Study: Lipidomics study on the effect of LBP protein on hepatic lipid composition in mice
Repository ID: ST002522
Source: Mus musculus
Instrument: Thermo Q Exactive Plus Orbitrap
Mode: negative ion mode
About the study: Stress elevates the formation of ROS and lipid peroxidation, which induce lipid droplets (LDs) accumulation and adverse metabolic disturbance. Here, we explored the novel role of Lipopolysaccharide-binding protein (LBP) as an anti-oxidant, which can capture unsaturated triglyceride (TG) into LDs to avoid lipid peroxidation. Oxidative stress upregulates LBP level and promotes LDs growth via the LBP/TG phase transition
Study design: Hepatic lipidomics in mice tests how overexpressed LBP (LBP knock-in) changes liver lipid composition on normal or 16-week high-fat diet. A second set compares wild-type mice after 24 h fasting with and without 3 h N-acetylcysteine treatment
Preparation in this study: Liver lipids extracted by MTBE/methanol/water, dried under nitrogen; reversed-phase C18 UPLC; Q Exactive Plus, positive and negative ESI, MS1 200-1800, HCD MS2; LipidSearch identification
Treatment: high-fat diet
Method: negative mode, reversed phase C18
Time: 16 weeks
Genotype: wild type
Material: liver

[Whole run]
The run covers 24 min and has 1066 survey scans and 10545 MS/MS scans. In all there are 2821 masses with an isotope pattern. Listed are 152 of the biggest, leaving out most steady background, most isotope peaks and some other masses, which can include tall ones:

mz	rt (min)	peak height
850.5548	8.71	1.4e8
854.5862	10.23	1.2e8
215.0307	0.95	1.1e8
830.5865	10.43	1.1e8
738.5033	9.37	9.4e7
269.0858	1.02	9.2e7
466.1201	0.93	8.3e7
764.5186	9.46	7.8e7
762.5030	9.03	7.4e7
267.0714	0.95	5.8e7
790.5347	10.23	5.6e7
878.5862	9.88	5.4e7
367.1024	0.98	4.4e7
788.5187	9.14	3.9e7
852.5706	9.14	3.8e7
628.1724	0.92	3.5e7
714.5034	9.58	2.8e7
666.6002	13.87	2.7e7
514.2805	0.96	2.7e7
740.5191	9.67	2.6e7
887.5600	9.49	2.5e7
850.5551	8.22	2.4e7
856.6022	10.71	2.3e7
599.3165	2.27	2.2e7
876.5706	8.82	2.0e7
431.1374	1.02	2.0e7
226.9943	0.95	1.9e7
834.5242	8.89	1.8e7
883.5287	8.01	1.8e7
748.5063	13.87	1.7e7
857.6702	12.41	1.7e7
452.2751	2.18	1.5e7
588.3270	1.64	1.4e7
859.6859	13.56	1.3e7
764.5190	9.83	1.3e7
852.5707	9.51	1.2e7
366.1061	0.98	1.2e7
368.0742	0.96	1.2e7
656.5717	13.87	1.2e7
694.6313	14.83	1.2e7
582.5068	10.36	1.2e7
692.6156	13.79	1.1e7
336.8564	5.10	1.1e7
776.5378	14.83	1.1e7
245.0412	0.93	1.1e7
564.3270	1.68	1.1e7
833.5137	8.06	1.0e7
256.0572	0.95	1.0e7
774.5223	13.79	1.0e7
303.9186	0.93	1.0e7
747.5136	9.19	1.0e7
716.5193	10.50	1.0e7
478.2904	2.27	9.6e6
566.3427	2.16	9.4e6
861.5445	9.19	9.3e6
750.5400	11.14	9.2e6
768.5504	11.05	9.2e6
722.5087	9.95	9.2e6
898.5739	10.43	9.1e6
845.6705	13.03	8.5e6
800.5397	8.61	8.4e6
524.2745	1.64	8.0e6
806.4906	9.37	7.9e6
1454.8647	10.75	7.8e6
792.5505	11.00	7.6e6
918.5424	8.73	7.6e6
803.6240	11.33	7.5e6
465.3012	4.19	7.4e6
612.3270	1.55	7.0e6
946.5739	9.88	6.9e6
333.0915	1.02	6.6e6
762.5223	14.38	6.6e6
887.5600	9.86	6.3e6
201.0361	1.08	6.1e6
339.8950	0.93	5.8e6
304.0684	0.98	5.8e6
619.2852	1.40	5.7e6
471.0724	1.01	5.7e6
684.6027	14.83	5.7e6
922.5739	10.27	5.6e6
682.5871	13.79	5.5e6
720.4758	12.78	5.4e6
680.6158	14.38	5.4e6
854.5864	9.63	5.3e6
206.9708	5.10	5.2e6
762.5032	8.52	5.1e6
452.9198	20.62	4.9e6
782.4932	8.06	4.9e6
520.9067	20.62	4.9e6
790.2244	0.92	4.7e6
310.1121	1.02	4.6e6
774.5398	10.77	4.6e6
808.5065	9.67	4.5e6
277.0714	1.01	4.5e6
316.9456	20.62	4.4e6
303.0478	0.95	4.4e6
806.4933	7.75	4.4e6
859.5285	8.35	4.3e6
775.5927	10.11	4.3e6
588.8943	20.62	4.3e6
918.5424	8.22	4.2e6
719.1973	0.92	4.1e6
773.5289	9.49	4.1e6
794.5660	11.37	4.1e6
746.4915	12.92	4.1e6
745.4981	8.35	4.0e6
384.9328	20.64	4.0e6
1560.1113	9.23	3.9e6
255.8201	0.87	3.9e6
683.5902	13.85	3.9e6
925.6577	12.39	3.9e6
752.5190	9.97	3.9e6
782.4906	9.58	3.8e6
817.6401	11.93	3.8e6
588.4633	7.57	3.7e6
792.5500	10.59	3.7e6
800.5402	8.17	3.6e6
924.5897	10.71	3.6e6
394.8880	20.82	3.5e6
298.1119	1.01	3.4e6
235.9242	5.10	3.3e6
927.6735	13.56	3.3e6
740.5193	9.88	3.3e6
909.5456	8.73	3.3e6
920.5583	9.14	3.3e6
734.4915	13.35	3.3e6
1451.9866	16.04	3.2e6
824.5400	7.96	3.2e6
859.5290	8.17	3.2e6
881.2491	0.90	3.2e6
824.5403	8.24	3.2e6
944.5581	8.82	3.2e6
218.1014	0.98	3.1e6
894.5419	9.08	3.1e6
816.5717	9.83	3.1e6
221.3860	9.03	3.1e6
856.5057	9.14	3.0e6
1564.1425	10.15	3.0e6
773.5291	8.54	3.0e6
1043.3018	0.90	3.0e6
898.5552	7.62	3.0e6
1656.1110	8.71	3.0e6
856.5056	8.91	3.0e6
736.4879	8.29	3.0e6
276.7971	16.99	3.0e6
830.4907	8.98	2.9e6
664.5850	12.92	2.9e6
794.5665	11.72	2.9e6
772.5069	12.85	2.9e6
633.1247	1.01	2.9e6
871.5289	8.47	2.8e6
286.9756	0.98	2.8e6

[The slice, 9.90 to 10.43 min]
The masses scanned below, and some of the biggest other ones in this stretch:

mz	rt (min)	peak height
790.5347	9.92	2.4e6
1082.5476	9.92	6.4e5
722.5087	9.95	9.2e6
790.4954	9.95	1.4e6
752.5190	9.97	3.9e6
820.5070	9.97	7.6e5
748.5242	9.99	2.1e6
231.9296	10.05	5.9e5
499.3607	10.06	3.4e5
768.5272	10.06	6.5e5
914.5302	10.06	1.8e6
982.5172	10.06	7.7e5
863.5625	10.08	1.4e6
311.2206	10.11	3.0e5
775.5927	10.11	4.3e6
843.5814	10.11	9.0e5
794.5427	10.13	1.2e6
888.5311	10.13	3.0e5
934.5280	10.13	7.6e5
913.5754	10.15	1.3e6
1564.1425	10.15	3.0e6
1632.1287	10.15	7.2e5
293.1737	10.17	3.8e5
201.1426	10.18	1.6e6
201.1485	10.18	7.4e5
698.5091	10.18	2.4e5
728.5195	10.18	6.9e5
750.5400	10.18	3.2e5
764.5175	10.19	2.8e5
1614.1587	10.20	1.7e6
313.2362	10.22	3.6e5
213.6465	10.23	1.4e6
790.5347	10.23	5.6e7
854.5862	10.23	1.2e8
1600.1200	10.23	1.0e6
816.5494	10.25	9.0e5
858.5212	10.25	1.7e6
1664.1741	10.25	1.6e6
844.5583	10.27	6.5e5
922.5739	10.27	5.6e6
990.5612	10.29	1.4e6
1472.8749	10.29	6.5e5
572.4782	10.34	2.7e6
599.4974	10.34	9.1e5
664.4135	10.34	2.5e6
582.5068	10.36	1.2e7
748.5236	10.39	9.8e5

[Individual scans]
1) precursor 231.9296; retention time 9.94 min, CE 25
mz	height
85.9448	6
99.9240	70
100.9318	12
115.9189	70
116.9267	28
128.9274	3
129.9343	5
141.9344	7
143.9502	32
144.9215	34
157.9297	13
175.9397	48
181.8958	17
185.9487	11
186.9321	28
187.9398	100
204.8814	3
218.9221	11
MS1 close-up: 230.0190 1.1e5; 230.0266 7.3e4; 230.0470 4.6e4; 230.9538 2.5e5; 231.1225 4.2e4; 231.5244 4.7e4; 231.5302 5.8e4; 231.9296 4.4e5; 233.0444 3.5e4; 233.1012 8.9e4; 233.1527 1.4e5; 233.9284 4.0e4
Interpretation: Reads as inorganic or metal-containing ion. Confidence 0.80.

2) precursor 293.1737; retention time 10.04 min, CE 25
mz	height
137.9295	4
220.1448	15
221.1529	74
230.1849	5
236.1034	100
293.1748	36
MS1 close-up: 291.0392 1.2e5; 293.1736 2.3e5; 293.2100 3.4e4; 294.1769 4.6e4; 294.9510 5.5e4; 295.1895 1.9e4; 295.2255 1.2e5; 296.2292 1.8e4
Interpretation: Likely formula C17H26O4 ([M-H]-, ion C17H25O4-). Confidence 0.99.
Peaks:
  293.1748 C17H25O4- (precursor)
  236.1034 C13H16O4-•
  221.1529 C14H21O2-
  220.1448 C14H20O2-•
Candidates for C17H26O4 [M-H]-, with the chance of each:
  CC(C)(C)C1=CC(O)(CCC(=O)O)C=C(C(C)(C)C)C1=O (37%)
  CCOC(=O)C1=CC(O)(C(C)(C)C)C(=O)C(C(C)(C)C)=C1 (4%)
  (3,5-ditert-butyl-4-hydroxyphenyl) 3-hydroxypropanoate, CC(C)(C)c1cc(OC(=O)CCO)cc(C(C)(C)C)c1O (4%)
  something else (55%)

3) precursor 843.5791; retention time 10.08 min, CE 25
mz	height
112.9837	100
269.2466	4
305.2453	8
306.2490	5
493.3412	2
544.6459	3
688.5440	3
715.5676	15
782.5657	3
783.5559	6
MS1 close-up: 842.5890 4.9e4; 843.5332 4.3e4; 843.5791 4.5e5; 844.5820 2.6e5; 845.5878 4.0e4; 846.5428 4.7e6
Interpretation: The ion is C43H85N2NaO10P-. Another ion of the same compound would help confirm this. Confidence 0.92.
Peaks:
  783.5559 C41H81N2NaO8P-
  305.2453 C20H33O2-
  112.9837 C2H2NaO4-

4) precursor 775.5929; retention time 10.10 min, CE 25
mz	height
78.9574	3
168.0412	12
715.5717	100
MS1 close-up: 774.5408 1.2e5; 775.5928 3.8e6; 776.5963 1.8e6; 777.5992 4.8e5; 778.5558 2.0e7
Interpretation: [M+HCOO]- of SM 36:1;O2, C41H83N2O6P. Confidence 0.96.
Peaks:
  715.5717 C40H80N2O6P-
  168.0412 C4H11NO4P-

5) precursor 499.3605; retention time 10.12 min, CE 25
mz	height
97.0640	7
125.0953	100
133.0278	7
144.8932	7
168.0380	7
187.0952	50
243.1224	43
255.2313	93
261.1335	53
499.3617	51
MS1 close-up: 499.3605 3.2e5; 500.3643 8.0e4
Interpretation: The ion is C28H51O7-. Confidence 1.00. Likely class: Glycerolipids.
Peaks:
  499.3617 C28H51O7- (precursor)
  255.2313 C16H31O2-
  243.1224 C12H19O5-
  187.0952 C9H15O4-
  133.0278 C8H5O2-
  125.0953 C8H13O-

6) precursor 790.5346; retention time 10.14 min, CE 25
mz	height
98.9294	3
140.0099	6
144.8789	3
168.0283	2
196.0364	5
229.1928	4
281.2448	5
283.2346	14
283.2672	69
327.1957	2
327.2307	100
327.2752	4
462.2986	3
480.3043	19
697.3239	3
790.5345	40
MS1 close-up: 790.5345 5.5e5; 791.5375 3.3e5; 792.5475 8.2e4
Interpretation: Likely formula C45H78NO8P ([M-H]-, ion C45H77NO8P-). Confidence 0.99. Likely class: Glycerophospholipids.
Peaks:
  790.5345 C45H77NO8P- (precursor)
  480.3043 C23H47NO7P-
  327.2307 C22H31O2-
  196.0364 C5H11NO5P-
  140.0099 C2H7NO4P-

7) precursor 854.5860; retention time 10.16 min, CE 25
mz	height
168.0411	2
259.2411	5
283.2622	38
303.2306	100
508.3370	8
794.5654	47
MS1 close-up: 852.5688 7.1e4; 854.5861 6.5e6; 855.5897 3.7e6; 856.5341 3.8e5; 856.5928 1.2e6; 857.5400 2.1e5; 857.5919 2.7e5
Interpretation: phosphatidylcholine; PC 18:0_20:4; C46H84NO8P; [M+HCOO]-.
Peaks:
  794.5654 C45H81NO8P-
  508.3370 C25H51NO7P-
  303.2306 C20H31O2-
  283.2622 C18H35O2-
  259.2411 C19H31-

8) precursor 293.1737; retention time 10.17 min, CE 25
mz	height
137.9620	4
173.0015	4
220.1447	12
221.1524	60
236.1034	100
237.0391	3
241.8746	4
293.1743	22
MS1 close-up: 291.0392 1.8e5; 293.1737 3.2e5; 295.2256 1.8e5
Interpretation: Likely formula C17H26O4 ([M-H]-, ion C17H25O4-). Confidence 0.98.
Peaks:
  293.1743 C17H25O4- (precursor)
  236.1034 C13H16O4-•
  221.1524 C14H21O2-
  220.1447 C14H20O2-•
Candidates for C17H26O4 [M-H]-, with the chance of each:
  CC(C)(C)C1=CC(O)(CCC(=O)O)C=C(C(C)(C)C)C1=O (37%)
  CCOC(=O)C1=CC(O)(C(C)(C)C)C(=O)C(C(C)(C)C)=C1 (4%)
  (3,5-ditert-butyl-4-hydroxyphenyl) 3-hydroxypropanoate, CC(C)(C)c1cc(OC(=O)CCO)cc(C(C)(C)C)c1O (4%)
  something else (55%)

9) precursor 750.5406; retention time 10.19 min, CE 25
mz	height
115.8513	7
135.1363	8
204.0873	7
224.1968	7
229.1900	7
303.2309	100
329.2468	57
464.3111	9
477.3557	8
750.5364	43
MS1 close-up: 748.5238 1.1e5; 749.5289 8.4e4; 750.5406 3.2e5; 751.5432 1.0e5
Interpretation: A weak lead: PE O-38:5, C43H78NO7P, [M-H]-. Confidence 0.67.
Peaks:
  750.5364 C43H77NO7P- (precursor)
  464.3111 C23H47NO6P-
  329.2468 C22H33O2-
  303.2309 C20H31O2-

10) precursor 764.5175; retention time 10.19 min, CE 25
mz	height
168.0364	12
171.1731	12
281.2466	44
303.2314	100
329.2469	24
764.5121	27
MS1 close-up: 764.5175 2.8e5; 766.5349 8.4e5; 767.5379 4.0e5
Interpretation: Likely formula C43H76NO8P ([M-H]-, ion C43H75NO8P-). Confidence 0.93. Likely class: Glycerophospholipids.
Peaks:
  764.5121 C43H75NO8P- (precursor)
  329.2469 C22H33O2-
  303.2314 C20H31O2-
  281.2466 C18H33O2-

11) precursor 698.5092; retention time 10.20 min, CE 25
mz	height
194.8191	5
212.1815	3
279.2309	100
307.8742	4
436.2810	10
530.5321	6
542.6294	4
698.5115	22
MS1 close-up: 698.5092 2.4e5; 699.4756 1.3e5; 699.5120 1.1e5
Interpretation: Likely formula C39H74NO7P ([M-H]-, ion C39H73NO7P-). Confidence 0.89. Likely class: Glycerophospholipids.
Peaks:
  698.5115 C39H73NO7P- (precursor)
  436.2810 C21H43NO6P-
  279.2309 C18H31O2-

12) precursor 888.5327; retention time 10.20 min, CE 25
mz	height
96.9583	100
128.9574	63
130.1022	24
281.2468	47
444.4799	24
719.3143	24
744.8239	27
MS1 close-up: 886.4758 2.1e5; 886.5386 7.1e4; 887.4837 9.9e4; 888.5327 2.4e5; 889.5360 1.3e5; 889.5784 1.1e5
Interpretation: Best ion formula, uncertain: C47H78F3NO9P-. Another ion of the same compound would help confirm this. Some main peaks are unassigned, so the spectrum may be mixed.

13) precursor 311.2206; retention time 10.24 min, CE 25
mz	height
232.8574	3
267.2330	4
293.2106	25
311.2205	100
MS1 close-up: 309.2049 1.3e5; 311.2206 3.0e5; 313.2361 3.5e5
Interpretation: Likely formula C18H32O4 ([M-H]-, ion C18H31O4-). Confidence 0.98. Likely class: Fatty Acyls.
Peaks:
  311.2205 C18H31O4- (precursor)
  293.2106 C18H29O3-

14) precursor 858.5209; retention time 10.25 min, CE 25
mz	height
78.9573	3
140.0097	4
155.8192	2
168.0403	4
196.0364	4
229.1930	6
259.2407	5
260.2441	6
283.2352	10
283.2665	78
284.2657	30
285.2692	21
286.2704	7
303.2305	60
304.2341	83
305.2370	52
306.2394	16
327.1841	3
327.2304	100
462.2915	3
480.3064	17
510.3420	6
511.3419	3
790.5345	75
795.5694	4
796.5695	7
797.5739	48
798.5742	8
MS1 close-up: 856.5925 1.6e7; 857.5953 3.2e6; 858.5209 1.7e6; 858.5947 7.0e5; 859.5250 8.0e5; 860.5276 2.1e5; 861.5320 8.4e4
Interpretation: Elutes with scan 6, and the two masses fit one molecule, C45H78NO8P, as [M-H]- there and [M-H+HCOONa]- here. Likely the lipid PE 40:6 (C45H78NO8P, [M-H+HCOONa]-). Another ion of the same compound would help confirm this. Confidence 0.85.
Peaks:
  790.5345 C45H77NO8P-
  327.2304 C22H31O2-
  303.2305 C20H31O2-
  259.2407 C19H31-

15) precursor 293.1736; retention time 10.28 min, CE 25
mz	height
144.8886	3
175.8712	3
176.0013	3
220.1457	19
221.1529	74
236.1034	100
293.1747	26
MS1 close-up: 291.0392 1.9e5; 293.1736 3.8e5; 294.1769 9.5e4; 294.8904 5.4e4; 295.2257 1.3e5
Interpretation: Likely formula C17H26O4 ([M-H]-, ion C17H25O4-). Confidence 0.99.
Peaks:
  293.1747 C17H25O4- (precursor)
  236.1034 C13H16O4-•
  221.1529 C14H21O2-
  220.1457 C14H20O2-•
Candidates for C17H26O4 [M-H]-, with the chance of each:
  CC(C)(C)C1=CC(O)(CCC(=O)O)C=C(C(C)(C)C)C1=O (37%)
  CCOC(=O)C1=CC(O)(C(C)(C)C)C(=O)C(C(C)(C)C)=C1 (4%)
  (3,5-ditert-butyl-4-hydroxyphenyl) 3-hydroxypropanoate, CC(C)(C)c1cc(OC(=O)CCO)cc(C(C)(C)C)c1O (4%)
  something else (55%)

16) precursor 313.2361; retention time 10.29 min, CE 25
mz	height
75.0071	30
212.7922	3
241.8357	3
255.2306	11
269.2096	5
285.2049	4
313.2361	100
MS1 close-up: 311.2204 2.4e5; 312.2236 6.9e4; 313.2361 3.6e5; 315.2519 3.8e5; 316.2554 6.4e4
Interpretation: Likely formula C18H34O4 ([M-H]-, ion C18H33O4-).

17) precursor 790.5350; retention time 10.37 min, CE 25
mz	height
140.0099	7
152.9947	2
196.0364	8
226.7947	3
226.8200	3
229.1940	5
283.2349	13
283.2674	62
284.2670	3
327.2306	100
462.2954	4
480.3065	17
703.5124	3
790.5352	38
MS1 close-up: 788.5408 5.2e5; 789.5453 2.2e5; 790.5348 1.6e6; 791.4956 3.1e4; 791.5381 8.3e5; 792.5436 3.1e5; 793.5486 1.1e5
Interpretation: Elutes with scan 14, and the two masses fit one molecule, C45H78NO8P, as [M-H+HCOONa]- there and [M-H]- here. So this ion is probably C45H77NO8P-.
Peaks:
  790.5352 C45H77NO8P- (precursor)
  480.3065 C23H47NO7P-
  462.2954 C23H45NO6P-
  327.2306 C22H31O2-
  229.1940 C17H25-
  196.0364 C5H11NO5P-
  140.0099 C2H7NO4P-

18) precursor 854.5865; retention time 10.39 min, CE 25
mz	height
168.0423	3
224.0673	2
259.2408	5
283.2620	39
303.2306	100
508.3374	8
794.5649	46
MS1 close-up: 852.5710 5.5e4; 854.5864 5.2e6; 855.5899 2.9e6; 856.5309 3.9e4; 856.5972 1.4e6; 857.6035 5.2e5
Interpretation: Level 3: PC 18:0_20:4 | C46H84NO8P | [M+HCOO]-.
Peaks:
  794.5649 C45H81NO8P-
  508.3374 C25H51NO7P-
  303.2306 C20H31O2-
  283.2620 C18H35O2-
  259.2408 C19H31-

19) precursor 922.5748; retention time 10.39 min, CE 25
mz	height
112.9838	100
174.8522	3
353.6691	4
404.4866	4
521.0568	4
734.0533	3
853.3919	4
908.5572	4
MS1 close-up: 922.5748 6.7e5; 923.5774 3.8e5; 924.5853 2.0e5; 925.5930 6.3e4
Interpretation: The ion is C48H86NNaO12P-. Another ion of the same compound would help confirm this. Confidence 0.97.
Peaks:
  112.9838 C2H2NaO4-

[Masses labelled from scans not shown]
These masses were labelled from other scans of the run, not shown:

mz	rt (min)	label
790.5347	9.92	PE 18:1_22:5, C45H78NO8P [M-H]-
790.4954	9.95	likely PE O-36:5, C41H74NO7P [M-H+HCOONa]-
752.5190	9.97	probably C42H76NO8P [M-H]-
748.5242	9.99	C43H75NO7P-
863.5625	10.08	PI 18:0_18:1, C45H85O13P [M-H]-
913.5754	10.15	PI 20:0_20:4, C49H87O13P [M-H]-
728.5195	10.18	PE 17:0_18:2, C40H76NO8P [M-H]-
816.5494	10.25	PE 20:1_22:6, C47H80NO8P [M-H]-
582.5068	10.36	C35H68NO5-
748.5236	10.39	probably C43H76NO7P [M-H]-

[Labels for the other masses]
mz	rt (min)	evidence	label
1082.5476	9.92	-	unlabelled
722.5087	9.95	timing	probably [M-H]- of the molecule that gives 790.4954 (likely PE O-36:5)
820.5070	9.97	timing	probably [M-H+HCOONa]- of the molecule that gives 752.5190 (C42H76NO8P)
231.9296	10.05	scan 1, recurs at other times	probably an inorganic or metal-containing ion (perhaps background, or a peak's tail)
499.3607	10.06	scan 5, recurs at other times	C28H51O7- (perhaps background, or a peak's tail)
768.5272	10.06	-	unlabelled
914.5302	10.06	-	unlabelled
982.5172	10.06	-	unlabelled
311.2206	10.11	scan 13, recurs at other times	probably C18H32O4 [M-H]- (perhaps background, or a peak's tail)
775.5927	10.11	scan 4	SM 36:1;O2, C41H83N2O6P [M+HCOO]-
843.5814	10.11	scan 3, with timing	probably [M+HCOO+HCOONa]- of the molecule that gives 775.5927 (SM 36:1;O2)
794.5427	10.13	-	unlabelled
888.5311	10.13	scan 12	tentatively C47H78F3NO9P- (the spectrum may be mixed)
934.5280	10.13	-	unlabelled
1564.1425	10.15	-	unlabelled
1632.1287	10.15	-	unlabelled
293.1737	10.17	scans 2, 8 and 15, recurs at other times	probably C17H26O4 [M-H]- (perhaps background, or a peak's tail)
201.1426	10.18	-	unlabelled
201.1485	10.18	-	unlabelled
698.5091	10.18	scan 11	probably C39H74NO7P [M-H]-
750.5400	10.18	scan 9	tentatively PE O-38:5, C43H78NO7P [M-H]-
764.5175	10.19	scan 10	probably C43H76NO8P [M-H]-
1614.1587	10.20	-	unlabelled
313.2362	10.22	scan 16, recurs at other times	probably C18H34O4 [M-H]- (perhaps background, or a peak's tail)
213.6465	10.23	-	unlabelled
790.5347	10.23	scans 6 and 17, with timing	probably [M-H]- of the molecule that gives 858.5212 (likely PE 40:6)
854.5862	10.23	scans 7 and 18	PC 18:0_20:4, C46H84NO8P [M+HCOO]-
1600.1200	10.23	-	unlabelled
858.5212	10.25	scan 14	likely PE 40:6, C45H78NO8P [M-H+HCOONa]-
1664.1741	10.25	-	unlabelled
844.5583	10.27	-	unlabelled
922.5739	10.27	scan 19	probably C48H86NNaO12P-
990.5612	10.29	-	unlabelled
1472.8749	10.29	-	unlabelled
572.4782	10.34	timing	probably [M+Cl]- of the molecule that gives 582.5068 (C34H67NO3)
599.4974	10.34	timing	probably [M+NO3]- of the molecule that gives 582.5068 (C34H67NO3)
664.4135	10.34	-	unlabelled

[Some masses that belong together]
- At 9.95 min, 2 masses probably come from one molecule, likely PE O-36:5 (C41H74NO7P): 790.4954 [M-H+HCOONa]- and 722.5087 [M-H]-.
- At 9.97 min, 2 masses probably come from one molecule, C42H76NO8P: 752.5190 [M-H]- and 820.5070 [M-H+HCOONa]-.
- At 10.11 min, 2 masses probably come from one molecule, SM 36:1;O2 (C41H83N2O6P): 775.5927 [M+HCOO]- and 843.5814 [M+HCOO+HCOONa]-.
- At 10.25 min, 2 masses probably come from one molecule, likely PE 40:6 (C45H78NO8P): 858.5212 [M-H+HCOONa]- and 790.5347 [M-H]-.
- At 10.36 min, 3 masses probably come from one molecule, C34H67NO3: 582.5068 [M+HCOO]-, 572.4782 [M+Cl]- and 599.4974 [M+NO3]-.